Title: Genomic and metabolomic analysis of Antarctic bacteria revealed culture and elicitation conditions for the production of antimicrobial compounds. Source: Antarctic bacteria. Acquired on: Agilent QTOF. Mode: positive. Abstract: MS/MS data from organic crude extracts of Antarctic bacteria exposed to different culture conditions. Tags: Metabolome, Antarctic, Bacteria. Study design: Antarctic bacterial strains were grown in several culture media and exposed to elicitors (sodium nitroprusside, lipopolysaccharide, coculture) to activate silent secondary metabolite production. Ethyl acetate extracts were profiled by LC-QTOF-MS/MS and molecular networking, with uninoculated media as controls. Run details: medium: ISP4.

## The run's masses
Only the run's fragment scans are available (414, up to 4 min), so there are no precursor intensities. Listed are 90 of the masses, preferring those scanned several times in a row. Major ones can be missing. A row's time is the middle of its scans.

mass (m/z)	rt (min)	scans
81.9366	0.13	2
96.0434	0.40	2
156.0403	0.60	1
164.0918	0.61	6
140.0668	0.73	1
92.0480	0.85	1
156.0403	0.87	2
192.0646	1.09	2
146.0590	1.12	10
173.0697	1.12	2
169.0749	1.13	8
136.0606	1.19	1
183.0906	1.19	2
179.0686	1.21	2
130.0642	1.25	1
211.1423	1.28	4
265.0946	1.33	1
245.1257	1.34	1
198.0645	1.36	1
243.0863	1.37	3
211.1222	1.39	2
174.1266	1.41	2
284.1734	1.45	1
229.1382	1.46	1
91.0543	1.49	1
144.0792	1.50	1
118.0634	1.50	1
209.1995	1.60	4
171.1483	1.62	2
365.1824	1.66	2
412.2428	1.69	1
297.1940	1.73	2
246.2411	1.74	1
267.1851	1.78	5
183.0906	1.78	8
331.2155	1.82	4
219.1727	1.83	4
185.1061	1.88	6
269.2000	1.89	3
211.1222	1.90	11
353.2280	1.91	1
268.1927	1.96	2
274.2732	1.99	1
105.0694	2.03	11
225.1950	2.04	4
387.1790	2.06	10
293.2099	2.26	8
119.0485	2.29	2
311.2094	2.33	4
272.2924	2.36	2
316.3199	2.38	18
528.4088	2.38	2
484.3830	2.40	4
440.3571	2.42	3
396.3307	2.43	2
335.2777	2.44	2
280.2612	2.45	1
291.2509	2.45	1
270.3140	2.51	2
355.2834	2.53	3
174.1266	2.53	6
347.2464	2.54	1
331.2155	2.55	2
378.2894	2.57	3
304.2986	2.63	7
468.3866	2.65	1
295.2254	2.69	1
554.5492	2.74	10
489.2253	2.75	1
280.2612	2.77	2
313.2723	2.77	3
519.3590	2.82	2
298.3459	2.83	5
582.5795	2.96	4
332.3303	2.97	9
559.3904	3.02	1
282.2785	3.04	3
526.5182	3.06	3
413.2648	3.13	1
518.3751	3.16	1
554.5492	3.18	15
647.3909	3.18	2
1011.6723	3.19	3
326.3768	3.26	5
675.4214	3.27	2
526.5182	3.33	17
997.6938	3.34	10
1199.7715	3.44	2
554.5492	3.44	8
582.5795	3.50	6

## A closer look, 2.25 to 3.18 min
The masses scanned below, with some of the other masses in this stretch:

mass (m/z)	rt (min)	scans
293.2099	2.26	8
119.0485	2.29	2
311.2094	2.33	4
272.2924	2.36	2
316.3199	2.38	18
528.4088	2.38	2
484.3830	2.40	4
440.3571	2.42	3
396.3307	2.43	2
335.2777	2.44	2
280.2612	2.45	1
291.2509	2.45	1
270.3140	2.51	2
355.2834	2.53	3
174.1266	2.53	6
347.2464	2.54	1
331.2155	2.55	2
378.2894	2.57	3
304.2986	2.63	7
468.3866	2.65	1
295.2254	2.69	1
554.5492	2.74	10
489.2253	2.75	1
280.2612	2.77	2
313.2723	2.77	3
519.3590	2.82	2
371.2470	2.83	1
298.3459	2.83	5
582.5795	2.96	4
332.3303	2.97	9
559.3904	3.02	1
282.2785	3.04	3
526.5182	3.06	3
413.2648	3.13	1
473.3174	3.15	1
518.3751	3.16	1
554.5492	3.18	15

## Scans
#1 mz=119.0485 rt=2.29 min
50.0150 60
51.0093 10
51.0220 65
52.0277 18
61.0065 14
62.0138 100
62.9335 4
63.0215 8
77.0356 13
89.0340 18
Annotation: Composition C8H7O+; not identified further. (p = 1.00).
Assigned peaks: 63.0215: C5H3+ (loss of C3H4O); 51.0220: C4H3+ (loss of C4H4O)

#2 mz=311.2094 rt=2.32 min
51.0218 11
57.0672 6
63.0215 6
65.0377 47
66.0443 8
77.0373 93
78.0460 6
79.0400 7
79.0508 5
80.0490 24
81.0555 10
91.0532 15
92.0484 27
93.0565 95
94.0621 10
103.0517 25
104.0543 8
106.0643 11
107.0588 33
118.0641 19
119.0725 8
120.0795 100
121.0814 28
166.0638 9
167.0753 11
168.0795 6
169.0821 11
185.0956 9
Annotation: Composition C20H27N2O+; not identified further. (p = 0.97).
Assigned peaks: 185.0956: C13H13O+ (loss of C7H14N2); 168.0795: C12H10N+ (loss of C8H17NO); 166.0638: C12H8N+ (loss of C8H19NO); 120.0795: C8H10N+ (loss of C12H17NO); 118.0641: C8H8N+ (loss of C12H19NO); 107.0588: C6H7N2+; 106.0643: C7H8N+; 92.0484: C6H6N+; 91.0532: C7H7+; 80.0490: C5H6N+; 77.0373: C6H5+; 65.0377: C5H5+; 63.0215: C5H3+; 51.0218: C4H3+

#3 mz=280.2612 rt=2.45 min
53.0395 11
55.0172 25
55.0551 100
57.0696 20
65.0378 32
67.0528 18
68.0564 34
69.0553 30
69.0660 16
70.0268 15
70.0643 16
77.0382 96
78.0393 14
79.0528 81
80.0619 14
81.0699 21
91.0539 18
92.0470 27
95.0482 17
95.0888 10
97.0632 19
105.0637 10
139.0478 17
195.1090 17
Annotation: Likely formula C18H33NO ([M+H]+, ion C18H34NO+). (p = 0.91).
Assigned peaks: 97.0632: C6H9O+ (loss of C12H25N); 95.0482: C6H7O+ (loss of C12H27N); 91.0539: C7H7+; 81.0699: C6H9+ (loss of C12H25NO); 79.0528: C6H7+; 77.0382: C6H5+; 70.0643: C4H8N+; 67.0528: C5H7+; 65.0378: C5H5+; 57.0696: C4H9+; 55.0551: C4H7+; 55.0172: C3H3O+; 53.0395: C4H5+

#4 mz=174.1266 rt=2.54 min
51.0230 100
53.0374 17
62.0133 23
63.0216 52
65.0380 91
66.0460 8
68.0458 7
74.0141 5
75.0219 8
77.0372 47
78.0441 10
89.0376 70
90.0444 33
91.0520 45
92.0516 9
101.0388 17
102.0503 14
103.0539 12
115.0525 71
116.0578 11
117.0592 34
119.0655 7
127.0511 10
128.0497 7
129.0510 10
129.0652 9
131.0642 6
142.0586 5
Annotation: Composition C12H16N+; not identified further. (p = 1.00).
Assigned peaks: 115.0525: C9H7+ (loss of C3H9N); 103.0539: C8H7+ (loss of C4H9N); 101.0388: C8H5+ (loss of C4H11N); 89.0376: C7H5+ (loss of C5H11N); 77.0372: C6H5+ (loss of C6H11N); 65.0380: C5H5+ (loss of C7H11N); 63.0216: C5H3+ (loss of C7H13N); 53.0374: C4H5+ (loss of C8H11N); 51.0230: C4H3+ (loss of C8H13N)

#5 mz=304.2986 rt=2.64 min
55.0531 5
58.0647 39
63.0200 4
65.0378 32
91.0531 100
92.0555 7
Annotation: Benzododecinium, CCCCCCCCCCCC[N+](C)(C)Cc1ccccc1 or a close isomer (C21H38N, [M]+). (p = 0.90). Likely class: Benzene and substituted derivatives.
Assigned peaks: 91.0531: C7H7+; 65.0378: C5H5+; 58.0647: C3H8N+; 55.0531: C4H7+

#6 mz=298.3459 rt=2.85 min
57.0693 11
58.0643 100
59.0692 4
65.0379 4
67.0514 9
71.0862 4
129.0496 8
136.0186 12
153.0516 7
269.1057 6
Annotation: Composition C20H44N+; not identified further. (p = 0.98). Likely class: Organonitrogen compounds.
Assigned peaks: 71.0862: C5H11+; 58.0643: C3H8N+; 57.0693: C4H9+

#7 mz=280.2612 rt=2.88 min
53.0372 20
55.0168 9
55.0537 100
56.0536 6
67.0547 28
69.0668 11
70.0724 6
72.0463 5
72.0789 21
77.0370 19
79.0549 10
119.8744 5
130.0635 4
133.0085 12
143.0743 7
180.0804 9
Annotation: Composition C18H34NO+; not identified further. (p = 1.00).
Assigned peaks: 79.0549: C6H7+; 77.0370: C6H5+; 67.0547: C5H7+; 55.0537: C4H7+; 55.0168: C3H3O+; 53.0372: C4H5+

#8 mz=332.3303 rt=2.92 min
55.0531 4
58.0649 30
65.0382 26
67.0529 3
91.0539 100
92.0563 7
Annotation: Benzyl-dimethyl-tetradecylammonium, CCCCCCCCCCCCCC[N+](C)(C)Cc1ccccc1 or a close isomer (C23H42N, [M]+). (p = 0.93). Likely class: Benzene and substituted derivatives.
Assigned peaks: 91.0539: C7H7+; 65.0382: C5H5+; 58.0649: C3H8N+

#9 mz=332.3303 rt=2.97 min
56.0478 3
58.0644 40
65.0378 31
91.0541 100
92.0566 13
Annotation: Benzyl-dimethyl-tetradecylammonium, CCCCCCCCCCCCCC[N+](C)(C)Cc1ccccc1 or a close isomer (C23H42N, [M]+). (p = 0.93). Likely class: Benzene and substituted derivatives.
Assigned peaks: 91.0541: C7H7+; 65.0378: C5H5+; 58.0644: C3H8N+

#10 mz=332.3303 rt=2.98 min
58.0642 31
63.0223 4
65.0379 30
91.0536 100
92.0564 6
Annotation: Benzyl-dimethyl-tetradecylammonium, CCCCCCCCCCCCCC[N+](C)(C)Cc1ccccc1 or a close isomer (C23H42N, [M]+). (p = 0.93). Likely class: Benzene and substituted derivatives.
Assigned peaks: 91.0536: C7H7+; 65.0379: C5H5+; 63.0223: C5H3+; 58.0642: C3H8N+

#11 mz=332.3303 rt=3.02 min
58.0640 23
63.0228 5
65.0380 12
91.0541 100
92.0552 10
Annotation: Benzyl-dimethyl-tetradecylammonium, CCCCCCCCCCCCCC[N+](C)(C)Cc1ccccc1 or a close isomer (C23H42N, [M]+). (p = 0.93). Likely class: Benzene and substituted derivatives.
Assigned peaks: 91.0541: C7H7+; 65.0380: C5H5+; 63.0228: C5H3+; 58.0640: C3H8N+

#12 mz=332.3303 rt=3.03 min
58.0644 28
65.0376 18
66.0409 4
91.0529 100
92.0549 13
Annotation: Benzyl-dimethyl-tetradecylammonium, CCCCCCCCCCCCCC[N+](C)(C)Cc1ccccc1 or a close isomer (C23H42N, [M]+). (p = 0.93). Likely class: Benzene and substituted derivatives.
Assigned peaks: 91.0529: C7H7+; 65.0376: C5H5+; 58.0644: C3H8N+

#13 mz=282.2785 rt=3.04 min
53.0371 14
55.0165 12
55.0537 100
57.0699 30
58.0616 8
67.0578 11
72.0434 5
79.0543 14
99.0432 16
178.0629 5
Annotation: Composition C18H36NO+; not identified further. (p = 1.00). Likely class: Fatty Acyls. May be an in-source fragment.
Assigned peaks: 79.0543: C6H7+; 72.0434: C3H6NO+; 57.0699: C4H9+; 55.0537: C4H7+; 55.0165: C3H3O+; 53.0371: C4H5+

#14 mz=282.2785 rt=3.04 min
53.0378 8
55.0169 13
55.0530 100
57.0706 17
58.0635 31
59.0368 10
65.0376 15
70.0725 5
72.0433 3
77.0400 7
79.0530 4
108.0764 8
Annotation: Composition C18H36NO+; not identified further. May be an in-source fragment. (p = 1.00).
Assigned peaks: 79.0530: C6H7+; 65.0376: C5H5+; 58.0635: C3H8N+; 57.0706: C4H9+; 55.0530: C4H7+; 55.0169: C3H3O+; 53.0378: C4H5+

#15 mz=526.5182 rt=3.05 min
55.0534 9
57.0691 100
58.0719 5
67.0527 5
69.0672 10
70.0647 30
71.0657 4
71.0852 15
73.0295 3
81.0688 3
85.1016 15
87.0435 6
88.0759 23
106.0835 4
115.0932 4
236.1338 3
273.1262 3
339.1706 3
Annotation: Composition C33H68NO3+; not identified further. (p = 0.96).
Assigned peaks: 87.0435: C4H7O2+; 85.1016: C6H13+; 71.0852: C5H11+; 67.0527: C5H7+; 57.0691: C4H9+; 55.0534: C4H7+

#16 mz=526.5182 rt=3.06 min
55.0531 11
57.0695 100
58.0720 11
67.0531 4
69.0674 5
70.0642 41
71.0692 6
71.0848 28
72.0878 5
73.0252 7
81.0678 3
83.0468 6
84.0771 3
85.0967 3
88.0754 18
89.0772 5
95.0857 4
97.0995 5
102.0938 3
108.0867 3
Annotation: Composition C33H68NO3+; not identified further. (p = 0.96).
Assigned peaks: 97.0995: C7H13+; 71.0848: C5H11+; 57.0695: C4H9+; 55.0531: C4H7+

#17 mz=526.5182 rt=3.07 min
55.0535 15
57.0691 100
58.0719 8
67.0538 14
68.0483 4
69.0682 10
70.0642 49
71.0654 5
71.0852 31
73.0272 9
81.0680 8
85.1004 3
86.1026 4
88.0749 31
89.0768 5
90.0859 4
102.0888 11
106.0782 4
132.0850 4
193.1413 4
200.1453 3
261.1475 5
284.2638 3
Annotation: Composition C33H68NO3+; not identified further. (p = 0.96).
Assigned peaks: 81.0680: C6H9+; 73.0272: C3H5O2+; 71.0852: C5H11+; 69.0682: C5H9+; 67.0538: C5H7+; 57.0691: C4H9+; 55.0535: C4H7+

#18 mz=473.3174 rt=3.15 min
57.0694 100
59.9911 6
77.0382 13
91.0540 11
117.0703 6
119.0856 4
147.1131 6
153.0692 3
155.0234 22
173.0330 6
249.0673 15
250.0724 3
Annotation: Composition C29H46O3P+; not identified further. (p = 0.98). Likely class: Benzene and substituted derivatives.
Assigned peaks: 117.0703: C9H9+; 91.0540: C7H7+; 77.0382: C6H5+; 57.0694: C4H9+

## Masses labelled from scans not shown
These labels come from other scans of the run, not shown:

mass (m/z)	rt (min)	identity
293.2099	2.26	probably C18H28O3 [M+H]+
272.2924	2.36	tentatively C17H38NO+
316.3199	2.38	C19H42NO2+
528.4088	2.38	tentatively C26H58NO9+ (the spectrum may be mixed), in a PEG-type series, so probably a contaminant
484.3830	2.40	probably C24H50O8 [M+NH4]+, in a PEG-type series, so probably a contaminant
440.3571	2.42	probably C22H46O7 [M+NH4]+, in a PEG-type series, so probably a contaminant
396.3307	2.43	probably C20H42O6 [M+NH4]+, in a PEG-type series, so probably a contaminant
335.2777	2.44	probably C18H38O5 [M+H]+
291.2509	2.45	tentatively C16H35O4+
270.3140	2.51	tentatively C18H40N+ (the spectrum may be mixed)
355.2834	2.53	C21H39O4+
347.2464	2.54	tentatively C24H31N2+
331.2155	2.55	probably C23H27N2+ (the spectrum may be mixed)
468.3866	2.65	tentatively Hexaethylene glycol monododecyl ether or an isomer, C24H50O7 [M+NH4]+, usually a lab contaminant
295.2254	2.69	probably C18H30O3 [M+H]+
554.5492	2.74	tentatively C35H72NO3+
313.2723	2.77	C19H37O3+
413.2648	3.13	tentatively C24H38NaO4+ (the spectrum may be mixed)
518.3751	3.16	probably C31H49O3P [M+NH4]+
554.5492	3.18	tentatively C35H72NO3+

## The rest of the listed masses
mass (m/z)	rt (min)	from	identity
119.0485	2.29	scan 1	C8H7O+
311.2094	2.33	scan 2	C20H27N2O+
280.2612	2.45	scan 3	probably C18H33NO [M+H]+
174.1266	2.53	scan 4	C12H16N+
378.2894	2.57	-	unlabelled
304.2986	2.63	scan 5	Benzododecinium or an isomer, C21H38N [M]+, usually a lab contaminant
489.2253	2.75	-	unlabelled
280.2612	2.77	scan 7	C18H34NO+
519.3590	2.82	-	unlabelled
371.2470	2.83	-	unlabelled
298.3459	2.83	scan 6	C20H44N+
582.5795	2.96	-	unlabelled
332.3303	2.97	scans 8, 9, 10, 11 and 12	Benzyl-dimethyl-tetradecylammonium or an isomer, C23H42N [M]+, usually a lab contaminant
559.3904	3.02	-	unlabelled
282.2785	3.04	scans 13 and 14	C18H36NO+
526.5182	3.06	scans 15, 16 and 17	C33H68NO3+
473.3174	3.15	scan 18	C29H46O3P+